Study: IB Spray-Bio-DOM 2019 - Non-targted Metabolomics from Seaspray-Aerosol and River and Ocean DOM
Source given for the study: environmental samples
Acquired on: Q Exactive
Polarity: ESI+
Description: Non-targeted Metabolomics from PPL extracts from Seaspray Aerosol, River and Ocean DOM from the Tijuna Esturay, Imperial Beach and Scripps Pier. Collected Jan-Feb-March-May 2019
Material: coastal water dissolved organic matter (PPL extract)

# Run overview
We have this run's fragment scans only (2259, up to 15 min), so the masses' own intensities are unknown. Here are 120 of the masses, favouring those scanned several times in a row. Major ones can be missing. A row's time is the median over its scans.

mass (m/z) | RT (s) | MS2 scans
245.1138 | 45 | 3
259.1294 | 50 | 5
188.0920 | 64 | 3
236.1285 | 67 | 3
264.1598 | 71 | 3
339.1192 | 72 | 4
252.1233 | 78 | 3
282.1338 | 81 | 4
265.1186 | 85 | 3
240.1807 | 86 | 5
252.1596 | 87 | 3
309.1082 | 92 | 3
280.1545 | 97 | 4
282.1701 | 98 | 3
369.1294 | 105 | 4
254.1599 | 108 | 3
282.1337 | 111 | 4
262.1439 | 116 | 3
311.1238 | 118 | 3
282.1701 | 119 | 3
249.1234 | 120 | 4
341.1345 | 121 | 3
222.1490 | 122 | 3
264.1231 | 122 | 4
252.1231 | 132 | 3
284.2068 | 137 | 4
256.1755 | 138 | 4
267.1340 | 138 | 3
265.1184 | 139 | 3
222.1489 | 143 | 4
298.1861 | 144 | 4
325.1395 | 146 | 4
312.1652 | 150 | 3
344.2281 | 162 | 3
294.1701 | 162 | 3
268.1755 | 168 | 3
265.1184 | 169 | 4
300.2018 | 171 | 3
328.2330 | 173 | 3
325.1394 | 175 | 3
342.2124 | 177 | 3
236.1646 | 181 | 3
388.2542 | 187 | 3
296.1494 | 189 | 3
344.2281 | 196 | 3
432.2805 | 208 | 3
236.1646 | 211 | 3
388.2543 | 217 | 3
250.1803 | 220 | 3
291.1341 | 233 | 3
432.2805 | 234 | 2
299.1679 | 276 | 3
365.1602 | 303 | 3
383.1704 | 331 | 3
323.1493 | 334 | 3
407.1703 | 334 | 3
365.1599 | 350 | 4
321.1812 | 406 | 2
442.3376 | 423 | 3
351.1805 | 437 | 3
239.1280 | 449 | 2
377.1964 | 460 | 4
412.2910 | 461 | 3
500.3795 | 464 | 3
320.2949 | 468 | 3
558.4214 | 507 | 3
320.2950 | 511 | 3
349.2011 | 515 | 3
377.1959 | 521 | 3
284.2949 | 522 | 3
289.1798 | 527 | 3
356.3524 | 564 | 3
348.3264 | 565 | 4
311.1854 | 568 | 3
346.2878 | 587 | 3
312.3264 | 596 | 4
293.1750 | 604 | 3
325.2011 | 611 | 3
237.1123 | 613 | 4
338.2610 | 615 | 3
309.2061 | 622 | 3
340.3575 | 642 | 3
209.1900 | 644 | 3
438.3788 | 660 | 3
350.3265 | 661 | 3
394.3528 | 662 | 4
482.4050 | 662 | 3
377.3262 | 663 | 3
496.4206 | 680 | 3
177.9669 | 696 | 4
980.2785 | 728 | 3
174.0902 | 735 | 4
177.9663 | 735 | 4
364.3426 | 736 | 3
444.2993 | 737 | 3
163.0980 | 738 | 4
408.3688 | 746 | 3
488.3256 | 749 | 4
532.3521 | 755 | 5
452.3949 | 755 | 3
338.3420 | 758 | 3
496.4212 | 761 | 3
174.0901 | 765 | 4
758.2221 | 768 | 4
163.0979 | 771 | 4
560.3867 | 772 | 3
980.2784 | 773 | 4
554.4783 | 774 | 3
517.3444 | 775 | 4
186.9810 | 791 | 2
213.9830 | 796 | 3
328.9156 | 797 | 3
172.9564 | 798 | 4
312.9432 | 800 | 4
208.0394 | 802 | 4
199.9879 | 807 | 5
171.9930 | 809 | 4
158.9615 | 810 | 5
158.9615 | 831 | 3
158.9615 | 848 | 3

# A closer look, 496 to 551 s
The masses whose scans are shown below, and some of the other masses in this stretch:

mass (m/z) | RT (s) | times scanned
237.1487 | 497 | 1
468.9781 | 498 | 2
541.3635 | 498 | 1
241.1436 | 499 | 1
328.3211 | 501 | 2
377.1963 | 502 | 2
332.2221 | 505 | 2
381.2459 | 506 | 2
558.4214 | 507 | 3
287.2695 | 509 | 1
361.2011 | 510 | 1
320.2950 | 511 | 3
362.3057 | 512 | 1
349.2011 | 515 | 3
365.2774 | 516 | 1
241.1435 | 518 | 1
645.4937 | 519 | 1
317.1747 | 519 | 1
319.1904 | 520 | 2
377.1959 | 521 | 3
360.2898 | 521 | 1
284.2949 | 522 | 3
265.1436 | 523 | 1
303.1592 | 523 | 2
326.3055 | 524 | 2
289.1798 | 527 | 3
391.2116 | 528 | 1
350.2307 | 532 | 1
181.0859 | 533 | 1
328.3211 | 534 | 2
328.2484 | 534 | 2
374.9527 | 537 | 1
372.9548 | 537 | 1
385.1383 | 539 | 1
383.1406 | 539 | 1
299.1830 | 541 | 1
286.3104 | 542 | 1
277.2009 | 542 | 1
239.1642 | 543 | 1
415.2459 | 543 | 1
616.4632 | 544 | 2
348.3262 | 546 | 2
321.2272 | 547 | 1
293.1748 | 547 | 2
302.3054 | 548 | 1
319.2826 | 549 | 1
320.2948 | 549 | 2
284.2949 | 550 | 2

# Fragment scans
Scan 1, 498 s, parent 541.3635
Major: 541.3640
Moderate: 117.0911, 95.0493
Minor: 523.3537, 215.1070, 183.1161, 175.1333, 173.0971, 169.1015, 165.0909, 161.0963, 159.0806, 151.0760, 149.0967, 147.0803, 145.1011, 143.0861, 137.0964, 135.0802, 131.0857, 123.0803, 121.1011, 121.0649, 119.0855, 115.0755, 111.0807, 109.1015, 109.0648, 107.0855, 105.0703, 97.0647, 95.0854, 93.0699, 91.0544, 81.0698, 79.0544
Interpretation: Ion formula probably C32H49N2O5+. Estimated probability 0.82.
Annotated peaks: m/z 79.0544 C6H7+; m/z 81.0698 C6H9+; m/z 91.0544 C7H7+; m/z 93.0699 C7H9+; m/z 95.0493 C6H7O+; m/z 95.0854 C7H11+; m/z 97.0647 C6H9O+; m/z 105.0703 C8H9+; m/z 107.0855 C8H11+; m/z 109.0648 C7H9O+; m/z 109.1015 C8H13+; m/z 111.0807 C7H11O+; m/z 115.0755 C6H11O2+; m/z 117.0911 C6H13O2+; m/z 119.0855 C9H11+; m/z 121.0649 C8H9O+; m/z 121.1011 C9H13+; m/z 123.0803 C8H11O+; m/z 131.0857 C10H11+; m/z 135.0802 C9H11O+; m/z 137.0964 C9H13O+; m/z 143.0861 C11H11+; m/z 145.1011 C11H13+; m/z 147.0803 C10H11O+; m/z 149.0967 C10H13O+; m/z 151.0760 C9H11O2+; m/z 159.0806 C11H11O+; m/z 161.0963 C11H13O+; m/z 165.0909 C10H13O2+; m/z 169.1015 C13H13+; m/z 173.0971 C12H13O+; m/z 175.1333 C9H19O3+; m/z 183.1161 C14H15+; m/z 215.1070 C14H15O2+; m/z 523.3537 C32H47N2O4+ loss of H2O; m/z 541.3640 precursor

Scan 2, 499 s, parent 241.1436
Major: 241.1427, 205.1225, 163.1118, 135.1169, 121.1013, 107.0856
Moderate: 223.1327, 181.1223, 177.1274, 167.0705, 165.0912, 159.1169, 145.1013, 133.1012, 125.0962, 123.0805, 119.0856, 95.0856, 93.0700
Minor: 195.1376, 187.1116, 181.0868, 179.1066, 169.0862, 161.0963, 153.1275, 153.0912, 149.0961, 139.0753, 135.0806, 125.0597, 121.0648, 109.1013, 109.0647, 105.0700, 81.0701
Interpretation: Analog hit: 12-hydroxyjasmonic acid | O=C(O)CC1CCC(=O)C1CC=CCCO | [M+H]+ | delta +14.0157 | +CH2. Formula C13H20O4, [M+H]+. Treat the relationship as a lead only.
Annotated peaks: m/z 81.0701 C6H9+; m/z 93.0700 C7H9+; m/z 95.0856 C7H11+; m/z 105.0700 C8H9+; m/z 107.0856 C8H11+; m/z 109.0647 C7H9O+; m/z 119.0856 C9H11+; m/z 121.0648 C8H9O+; m/z 121.1013 C9H13+; m/z 123.0805 C8H11O+; m/z 125.0597 C7H9O2+; m/z 133.1012 C10H13+; m/z 135.0806 C9H11O+; m/z 135.1169 C10H15+; m/z 139.0753 C8H11O2+; m/z 145.1013 C11H13+; m/z 149.0961 C10H13O+ loss of C3H8O3; m/z 159.1169 C12H15+; m/z 161.0963 C11H13O+; m/z 163.1118 C11H15O+ loss of C2H6O3; m/z 165.0912 C10H13O2+ loss of C3H8O2; m/z 167.0705 C9H11O3+ loss of C4H10O; m/z 169.0862 C9H13O3+ loss of C4H8O; m/z 177.1274 C12H17O+ loss of CH2O2 + H2O; m/z 179.1066 C11H15O2+ loss of C2H6O2; m/z 181.0868 C10H13O3+ loss of C3H8O; m/z 181.1223 C11H17O2+ loss of C2H4O2; m/z 187.1116 C13H15O+ loss of 3 H2O; m/z 205.1225 C13H17O2+ loss of 2 H2O; m/z 223.1327 C13H19O3+ loss of H2O; m/z 241.1427 precursor

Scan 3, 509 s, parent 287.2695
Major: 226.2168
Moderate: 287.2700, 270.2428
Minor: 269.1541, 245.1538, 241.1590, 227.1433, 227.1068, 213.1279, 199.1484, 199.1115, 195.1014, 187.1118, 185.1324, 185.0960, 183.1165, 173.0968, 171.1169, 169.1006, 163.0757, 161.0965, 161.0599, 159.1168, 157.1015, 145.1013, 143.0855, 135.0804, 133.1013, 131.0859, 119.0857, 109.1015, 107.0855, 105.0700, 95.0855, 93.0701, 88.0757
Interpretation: Ion C16H35N2O2+, likely [M+H]+ of C16H34N2O2; structure open. Estimated probability 0.95.
Structure candidates for C16H34N2O2 [M+H]+, most likely first: N-[2-(2-hydroxyethylamino)ethyl]dodecanamide, CCCCCCCCCCCC(=O)NCCNCCO (46%); something else (54%)
Annotated peaks: m/z 135.0804 C9H11O+; m/z 226.2168 C14H28NO+ loss of C2H7NO; m/z 270.2428 C16H32NO2+ loss of NH3; m/z 287.2700 precursor

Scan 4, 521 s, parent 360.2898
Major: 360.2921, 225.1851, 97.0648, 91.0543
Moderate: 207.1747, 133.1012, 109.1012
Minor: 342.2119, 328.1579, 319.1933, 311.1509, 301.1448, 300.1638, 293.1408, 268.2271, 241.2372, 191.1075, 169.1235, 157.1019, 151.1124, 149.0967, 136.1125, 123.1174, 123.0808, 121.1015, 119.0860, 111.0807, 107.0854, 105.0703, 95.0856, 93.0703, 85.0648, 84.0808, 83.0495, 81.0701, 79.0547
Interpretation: Ion formula C23H38NO2+; adduct and structure open. Estimated probability 0.99. Likely class: Benzene and substituted derivatives.
Annotated peaks: m/z 79.0547 C6H7+; m/z 81.0701 C6H9+; m/z 83.0495 C5H7O+; m/z 84.0808 C5H10N+; m/z 85.0648 C5H9O+; m/z 91.0543 C7H7+; m/z 93.0703 C7H9+; m/z 95.0856 C7H11+; m/z 97.0648 C6H9O+; m/z 105.0703 C8H9+; m/z 107.0854 C8H11+; m/z 109.1012 C8H13+; m/z 111.0807 C7H11O+; m/z 119.0860 C9H11+; m/z 121.1015 C9H13+; m/z 123.0808 C8H11O+; m/z 123.1174 C9H15+; m/z 133.1012 C10H13+; m/z 136.1125 C9H14N+; m/z 149.0967 C10H13O+; m/z 151.1124 C10H15O+; m/z 157.1019 C12H13+; m/z 191.1075 C12H15O2+; m/z 207.1747 C14H23O+; m/z 225.1851 C14H25O2+; m/z 268.2271 C16H30NO2+ loss of C7H8; m/z 360.2921 precursor

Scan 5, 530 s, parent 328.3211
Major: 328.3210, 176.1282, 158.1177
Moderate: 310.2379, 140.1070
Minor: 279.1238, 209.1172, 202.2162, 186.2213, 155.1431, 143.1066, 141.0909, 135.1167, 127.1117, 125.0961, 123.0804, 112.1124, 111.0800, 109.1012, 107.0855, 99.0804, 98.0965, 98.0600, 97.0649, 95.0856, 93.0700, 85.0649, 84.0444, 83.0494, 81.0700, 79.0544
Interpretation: Ion C20H42NO2+, likely [M]+ of C20H42NO2; structure open. Estimated probability 0.78.
Structure candidates for C20H42NO2 [M]+, most likely first: CCCCCCCC[N+](C)(C)CCCCCCCCCC(=O)O (in silico) (17%); something else (83%)
Annotated peaks: m/z 81.0700 C6H9+; m/z 95.0856 C7H11+; m/z 99.0804 C6H11O+; m/z 123.0804 C8H11O+; m/z 127.1117 C8H15O+; m/z 140.1070 C8H14NO+; m/z 141.0909 C8H13O2+; m/z 155.1431 C10H19O+; m/z 158.1177 C8H16NO2+; m/z 328.3210 precursor

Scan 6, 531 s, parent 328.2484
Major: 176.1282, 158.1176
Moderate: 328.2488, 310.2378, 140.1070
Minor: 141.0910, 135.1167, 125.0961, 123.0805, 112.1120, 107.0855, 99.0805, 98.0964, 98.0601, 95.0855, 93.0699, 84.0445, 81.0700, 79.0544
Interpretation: [M+H]+ of C18H33NO4; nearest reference CC(C)CC1NC(=O)CCCCCCCC(C)OC(=O)CC1O, or a close isomer.
Annotated peaks: m/z 107.0855 C8H11+; m/z 112.1120 C7H14N+; m/z 123.0805 C8H11O+; m/z 135.1167 C10H15+; m/z 140.1070 C8H14NO+; m/z 158.1176 C8H16NO2+; m/z 176.1282 C8H18NO3+; m/z 310.2378 C18H32NO3+ loss of H2O; m/z 328.2488 precursor

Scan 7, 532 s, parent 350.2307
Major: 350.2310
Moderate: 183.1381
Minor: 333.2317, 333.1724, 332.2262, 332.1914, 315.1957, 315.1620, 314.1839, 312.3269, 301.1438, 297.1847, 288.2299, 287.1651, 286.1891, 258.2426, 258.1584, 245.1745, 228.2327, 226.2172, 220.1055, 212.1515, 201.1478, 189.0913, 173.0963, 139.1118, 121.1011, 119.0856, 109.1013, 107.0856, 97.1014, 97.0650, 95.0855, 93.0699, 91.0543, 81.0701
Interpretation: Comes out with scan 6, and together they fit one molecule, C18H33NO4, as [M+H]+ there and [M+Na]+ here. The ion is then C18H33NNaO4+.
Structure candidates for C18H33NO4 [M+Na]+, most likely first: 10-nitrooleic acid, CCCCCCCCC(=CCCCCCCCC(=O)O)[N+](=O)[O-] (7%); 9-nitrooctadecenoic acid, CCCCCCCCC=C(CCCCCCCC(=O)O)[N+](=O)[O-] (3%); something else (90%)
Annotated peaks: m/z 81.0701 C6H9+; m/z 91.0543 C7H7+; m/z 93.0699 C7H9+; m/z 95.0855 C7H11+; m/z 97.0650 C6H9O+; m/z 97.1014 C7H13+; m/z 107.0856 C8H11+; m/z 109.1013 C8H13+; m/z 119.0856 C9H11+; m/z 121.1011 C9H13+; m/z 139.1118 C9H15O+; m/z 173.0963 C12H13O+; m/z 183.1381 C11H19O2+; m/z 189.0913 C12H13O2+; m/z 201.1478 C11H21O3+; m/z 226.2172 C14H28NO+; m/z 228.2327 C14H30NO+; m/z 245.1745 C13H25O4+; m/z 258.2426 C15H32NO2+ loss of C3HNaO2; m/z 288.2299 C17H31NNaO+ loss of CH2O3; m/z 350.2310 precursor

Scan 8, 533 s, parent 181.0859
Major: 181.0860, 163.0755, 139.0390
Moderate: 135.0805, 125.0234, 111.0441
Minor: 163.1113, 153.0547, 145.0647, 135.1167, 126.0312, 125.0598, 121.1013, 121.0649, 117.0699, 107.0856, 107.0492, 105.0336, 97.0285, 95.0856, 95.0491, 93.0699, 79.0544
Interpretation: Ion C10H13O3+, likely [M+H]+ of C10H12O3; structure open. Estimated probability 0.88.
Annotated peaks: m/z 107.0492 C7H7O+ loss of C3H6O2; m/z 107.0856 C8H11+ loss of C2H2O3; m/z 111.0441 C6H7O2+ loss of C4H6O; m/z 121.0649 C8H9O+ loss of C2H4O2; m/z 125.0234 C6H5O3+ loss of C4H8; m/z 135.0805 C9H11O+ loss of CH2O2; m/z 139.0390 C7H7O3+ loss of C3H6; m/z 153.0547 C8H9O3+ loss of C2H4; m/z 163.0755 C10H11O2+ loss of H2O; m/z 181.0860 precursor

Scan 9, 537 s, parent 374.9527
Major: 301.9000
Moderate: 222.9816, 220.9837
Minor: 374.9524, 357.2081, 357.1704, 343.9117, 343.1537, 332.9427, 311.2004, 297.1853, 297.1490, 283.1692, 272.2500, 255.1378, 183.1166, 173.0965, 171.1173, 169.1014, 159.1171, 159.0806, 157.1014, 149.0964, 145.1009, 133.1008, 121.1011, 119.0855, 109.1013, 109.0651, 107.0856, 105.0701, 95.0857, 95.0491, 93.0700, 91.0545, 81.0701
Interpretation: Formula candidates: C16H9BrClN2O2+, score 0.45. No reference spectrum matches.

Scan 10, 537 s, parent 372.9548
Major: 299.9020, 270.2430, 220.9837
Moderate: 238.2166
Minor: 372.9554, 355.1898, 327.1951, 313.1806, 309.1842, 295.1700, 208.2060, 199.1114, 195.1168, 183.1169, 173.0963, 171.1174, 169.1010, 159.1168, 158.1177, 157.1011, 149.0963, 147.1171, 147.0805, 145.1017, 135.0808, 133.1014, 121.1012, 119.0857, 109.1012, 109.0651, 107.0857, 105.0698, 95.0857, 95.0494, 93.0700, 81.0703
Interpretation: Ion C13H15Br2N2O+, likely [M+H]+ of C13H14Br2N2O; structure open.

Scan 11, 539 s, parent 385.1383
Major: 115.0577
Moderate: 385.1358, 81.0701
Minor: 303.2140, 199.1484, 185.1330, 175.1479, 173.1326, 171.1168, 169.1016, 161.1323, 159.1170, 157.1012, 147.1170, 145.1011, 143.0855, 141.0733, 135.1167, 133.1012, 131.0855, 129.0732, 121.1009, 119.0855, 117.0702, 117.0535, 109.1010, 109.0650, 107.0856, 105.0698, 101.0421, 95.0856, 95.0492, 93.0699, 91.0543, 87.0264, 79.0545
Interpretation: Fragments with one fitting formula: 173.1326 C13H17+, 159.1170 C12H15+, 145.1011 C11H13+, 133.1012 C10H13+, 131.0855 C10H11+, 119.0855 C9H11+, 107.0856 C8H11+, 105.0698 C8H9+, 95.0856 C7H11+, 93.0699 C7H9+, 91.0543 C7H7+, 81.0701 C6H9+, 79.0545 C6H7+. Formula: undetermined. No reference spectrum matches.

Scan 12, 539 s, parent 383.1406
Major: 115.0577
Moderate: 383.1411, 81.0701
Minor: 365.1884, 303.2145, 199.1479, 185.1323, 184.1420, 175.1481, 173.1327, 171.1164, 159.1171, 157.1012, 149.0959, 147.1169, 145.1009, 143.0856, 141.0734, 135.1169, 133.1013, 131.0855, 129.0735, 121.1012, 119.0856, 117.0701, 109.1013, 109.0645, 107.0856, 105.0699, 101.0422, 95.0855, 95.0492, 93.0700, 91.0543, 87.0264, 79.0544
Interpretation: Fragments with one fitting formula: 173.1327 C13H17+, 145.1009 C11H13+, 133.1013 C10H13+, 131.0855 C10H11+, 119.0856 C9H11+, 107.0856 C8H11+, 105.0699 C8H9+, 95.0855 C7H11+, 93.0700 C7H9+, 91.0543 C7H7+, 81.0701 C6H9+, 79.0544 C6H7+. Formula: undetermined. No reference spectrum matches.

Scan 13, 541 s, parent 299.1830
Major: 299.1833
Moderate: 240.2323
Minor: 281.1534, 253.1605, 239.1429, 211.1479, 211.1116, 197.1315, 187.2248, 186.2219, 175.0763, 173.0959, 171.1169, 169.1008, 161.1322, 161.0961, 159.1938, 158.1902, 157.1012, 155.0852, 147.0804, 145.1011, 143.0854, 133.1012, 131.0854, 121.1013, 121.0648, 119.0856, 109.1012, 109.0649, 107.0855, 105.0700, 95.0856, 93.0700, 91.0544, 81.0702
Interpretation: Ion formula C14H28NaO5+; adduct and structure open. Another ion of the same compound would help confirm this.

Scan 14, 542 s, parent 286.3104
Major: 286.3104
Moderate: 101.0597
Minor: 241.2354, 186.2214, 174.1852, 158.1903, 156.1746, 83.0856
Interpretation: Ion formula probably C18H40NO+.

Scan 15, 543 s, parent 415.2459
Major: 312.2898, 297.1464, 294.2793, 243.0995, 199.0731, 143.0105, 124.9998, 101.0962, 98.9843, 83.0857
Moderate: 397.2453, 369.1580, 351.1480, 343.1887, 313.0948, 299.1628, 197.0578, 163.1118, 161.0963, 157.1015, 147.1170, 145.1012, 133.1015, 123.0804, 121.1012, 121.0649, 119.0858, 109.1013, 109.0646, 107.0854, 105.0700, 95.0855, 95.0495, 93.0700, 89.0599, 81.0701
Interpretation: Tentatively bis(2-butoxyethyl) 2-(3-hydroxybutoxy)ethyl phosphate, CCCCOCCOP(=O)(OCCOCCCC)OCCOCCC(C)O (C18H39O8P, [M+H]+). Estimated probability 0.54.
Structure candidates for C18H39O8P [M+H]+, most likely first: bis(2-butoxyethyl) 2-(3-hydroxybutoxy)ethyl phosphate, CCCCOCCOP(=O)(OCCOCCCC)OCCOCCC(C)O (54%); bis(2-butoxyethyl) 2-(4-hydroxybutoxy)ethyl phosphate, CCCCOCCOP(=O)(OCCOCCCC)OCCOCCCCO (10%); bis(2-butoxyethyl) 2-(1-hydroxybutoxy)ethyl phosphate, CCCCOCCOP(=O)(OCCOCCCC)OCCOC(O)CCC (5%); bis(2-butoxyethyl) 2-(2-hydroxybutoxy)ethyl phosphate, CCCCOCCOP(=O)(OCCOCCCC)OCCOCC(O)CC (in silico) (4%); something else (27%)
Annotated peaks: m/z 81.0701 C6H9+; m/z 83.0857 C6H11+; m/z 89.0599 C4H9O2+; m/z 93.0700 C7H9+; m/z 95.0495 C6H7O+; m/z 95.0855 C7H11+; m/z 98.9843 H4O4P+; m/z 101.0962 C6H13O+; m/z 105.0700 C8H9+; m/z 107.0854 C8H11+; m/z 109.0646 C7H9O+; m/z 109.1013 C8H13+; m/z 119.0858 C9H11+; m/z 121.0649 C8H9O+; m/z 121.1012 C9H13+; m/z 123.0804 C8H11O+; m/z 124.9998 C2H6O4P+; m/z 133.1015 C10H13+; m/z 143.0105 C2H8O5P+; m/z 145.1012 C11H13+; m/z 147.1170 C11H15+; m/z 157.1015 C12H13+; m/z 161.0963 C11H13O+; m/z 163.1118 C11H15O+; m/z 197.0578 C6H14O5P+; m/z 199.0731 C6H16O5P+; m/z 243.0995 C8H20O6P+; m/z 297.1464 C12H26O6P+; m/z 299.1628 C12H28O6P+; m/z 343.1887 C14H32O7P+ loss of C4H8O

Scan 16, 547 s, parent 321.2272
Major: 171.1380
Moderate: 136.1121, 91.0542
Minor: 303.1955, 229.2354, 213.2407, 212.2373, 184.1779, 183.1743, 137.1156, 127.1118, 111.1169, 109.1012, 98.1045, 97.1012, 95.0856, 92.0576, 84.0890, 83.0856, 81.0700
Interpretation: [M+H]+ of C16H32O6; a weak lead is 2-[2-[2-(2-hydroxyethoxy)ethoxy]ethoxy]ethyl octanoate, CCCCCCCC(=O)OCCOCCOCCOCCO or something close to it. Estimated probability 0.50.
Structure candidates for C16H32O6 [M+H]+, most likely first: 2-[2-[2-(2-hydroxyethoxy)ethoxy]ethoxy]ethyl octanoate, CCCCCCCC(=O)OCCOCCOCCOCCO (16%); something else (84%)
Annotated peaks: m/z 91.0542 C7H7+; m/z 171.1380 C10H19O2+

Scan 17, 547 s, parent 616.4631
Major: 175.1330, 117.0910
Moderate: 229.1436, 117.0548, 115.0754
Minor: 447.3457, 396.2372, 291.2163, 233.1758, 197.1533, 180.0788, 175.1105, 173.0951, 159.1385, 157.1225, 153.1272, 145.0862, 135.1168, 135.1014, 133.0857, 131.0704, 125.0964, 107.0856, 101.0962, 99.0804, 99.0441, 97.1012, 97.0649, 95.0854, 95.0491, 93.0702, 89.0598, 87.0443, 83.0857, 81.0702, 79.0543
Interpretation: [M+NH4]+ of C30H62O11; probably PPG (10), CC(O)COC(C)COC(C)COC(C)COC(C)COC(C)COC(C)COC(C)COC(C)COC(C)CO or a near isomer. Estimated probability 0.86. Likely class: Organooxygen compounds.
Structure candidates for C30H62O11 [M+NH4]+, most likely first: PPG (10), CC(O)COC(C)COC(C)COC(C)COC(C)COC(C)COC(C)COC(C)COC(C)COC(C)CO (45%); CC(O)COC(C)COC(C)COC(C)COC(C)COCC(C)OCC(C)OCC(C)OCC(C)OCC(C)O (5%); something else (50%)
Annotated peaks: m/z 87.0443 C4H7O2+; m/z 97.0649 C6H9O+; m/z 99.0804 C6H11O+; m/z 101.0962 C6H13O+; m/z 115.0754 C6H11O2+; m/z 117.0548 C5H9O3+; m/z 117.0910 C6H13O2+; m/z 125.0964 C8H13O+; m/z 157.1225 C9H17O2+; m/z 175.1330 C9H19O3+; m/z 229.1436 C12H21O4+; m/z 233.1758 C12H25O4+

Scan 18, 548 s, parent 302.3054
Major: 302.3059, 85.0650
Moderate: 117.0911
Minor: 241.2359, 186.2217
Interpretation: Ion formula probably C18H40NO2+. Estimated probability 0.89.
Annotated peaks: m/z 85.0650 C5H9O+; m/z 117.0911 C6H13O2+; m/z 186.2217 C12H28N+; m/z 302.3059 precursor

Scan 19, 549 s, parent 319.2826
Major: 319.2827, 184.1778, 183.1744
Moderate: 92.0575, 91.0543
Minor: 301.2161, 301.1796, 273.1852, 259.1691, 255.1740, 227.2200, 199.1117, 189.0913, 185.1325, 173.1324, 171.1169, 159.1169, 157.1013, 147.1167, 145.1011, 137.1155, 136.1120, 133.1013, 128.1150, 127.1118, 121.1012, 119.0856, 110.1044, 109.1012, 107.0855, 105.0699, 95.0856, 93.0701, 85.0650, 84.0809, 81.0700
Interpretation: Ion formula probably C21H36NO+. What was isolated is the M+1 isotope of that ion. Estimated probability 0.55.

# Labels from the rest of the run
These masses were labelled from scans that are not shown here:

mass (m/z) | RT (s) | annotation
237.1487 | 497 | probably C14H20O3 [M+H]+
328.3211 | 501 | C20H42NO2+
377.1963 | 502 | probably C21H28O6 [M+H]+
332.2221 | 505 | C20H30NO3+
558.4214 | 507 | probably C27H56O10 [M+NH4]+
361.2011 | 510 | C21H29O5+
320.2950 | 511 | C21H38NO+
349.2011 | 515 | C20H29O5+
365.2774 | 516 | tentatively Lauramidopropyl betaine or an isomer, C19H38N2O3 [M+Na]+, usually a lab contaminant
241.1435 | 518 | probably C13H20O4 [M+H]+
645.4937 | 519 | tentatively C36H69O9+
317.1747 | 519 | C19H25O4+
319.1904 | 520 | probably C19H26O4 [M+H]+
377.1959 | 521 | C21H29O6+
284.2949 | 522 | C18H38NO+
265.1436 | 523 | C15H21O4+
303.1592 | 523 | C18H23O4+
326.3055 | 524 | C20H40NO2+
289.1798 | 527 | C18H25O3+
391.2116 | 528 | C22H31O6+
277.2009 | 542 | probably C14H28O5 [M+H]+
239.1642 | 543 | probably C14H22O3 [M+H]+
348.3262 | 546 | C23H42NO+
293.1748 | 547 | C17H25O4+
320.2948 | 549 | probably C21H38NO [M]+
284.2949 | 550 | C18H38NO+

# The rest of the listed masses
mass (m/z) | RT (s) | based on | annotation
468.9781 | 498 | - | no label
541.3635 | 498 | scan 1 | tentatively C32H49N2O5+
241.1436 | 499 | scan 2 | probably C13H20O4 [M+H]+
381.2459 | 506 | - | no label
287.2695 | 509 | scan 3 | probably C16H34N2O2 [M+H]+
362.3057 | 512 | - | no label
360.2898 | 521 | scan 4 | C23H38NO2+
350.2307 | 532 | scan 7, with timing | probably [M+Na]+ of the molecule that gives 328.2484 (tentatively CC(C)CC1NC(=O)CCCCCCCC(C)OC(=O)CC1O or an isomer)
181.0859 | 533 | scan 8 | probably C10H12O3 [M+H]+
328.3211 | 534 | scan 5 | probably C20H42NO2 [M]+
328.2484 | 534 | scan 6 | tentatively CC(C)CC1NC(=O)CCCCCCCC(C)OC(=O)CC1O or an isomer, C18H33NO4 [M+H]+
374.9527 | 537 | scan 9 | no label
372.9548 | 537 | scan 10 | probably C13H14Br2N2O [M+H]+
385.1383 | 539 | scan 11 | no label
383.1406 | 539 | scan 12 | no label
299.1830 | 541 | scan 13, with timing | probably [M+Na]+ of the molecule that gives 277.2009 (C14H28O5)
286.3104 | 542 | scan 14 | tentatively C18H40NO+
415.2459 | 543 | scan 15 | tentatively bis(2-butoxyethyl) 2-(3-hydroxybutoxy)ethyl phosphate, C18H39O8P [M+H]+, usually a lab contaminant
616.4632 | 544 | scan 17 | likely PPG (10) or an isomer, C30H62O11 [M+NH4]+, usually a lab contaminant
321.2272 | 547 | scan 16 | tentatively 2-[2-[2-(2-hydroxyethoxy)ethoxy]ethoxy]ethyl octanoate or an isomer, C16H32O6 [M+H]+, usually a lab contaminant
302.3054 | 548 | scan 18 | tentatively C18H40NO2+
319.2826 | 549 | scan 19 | perhaps an isotope peak of C21H36NO+

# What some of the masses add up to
- At 534 s, 2 masses probably come from one molecule, tentatively CC(C)CC1NC(=O)CCCCCCCC(C)OC(=O)CC1O or an isomer (C18H33NO4): 328.2484 [M+H]+ and 350.2307 [M+Na]+.
- At 542 s, 2 masses probably come from one molecule, C14H28O5: 277.2009 [M+H]+ and 299.1830 [M+Na]+.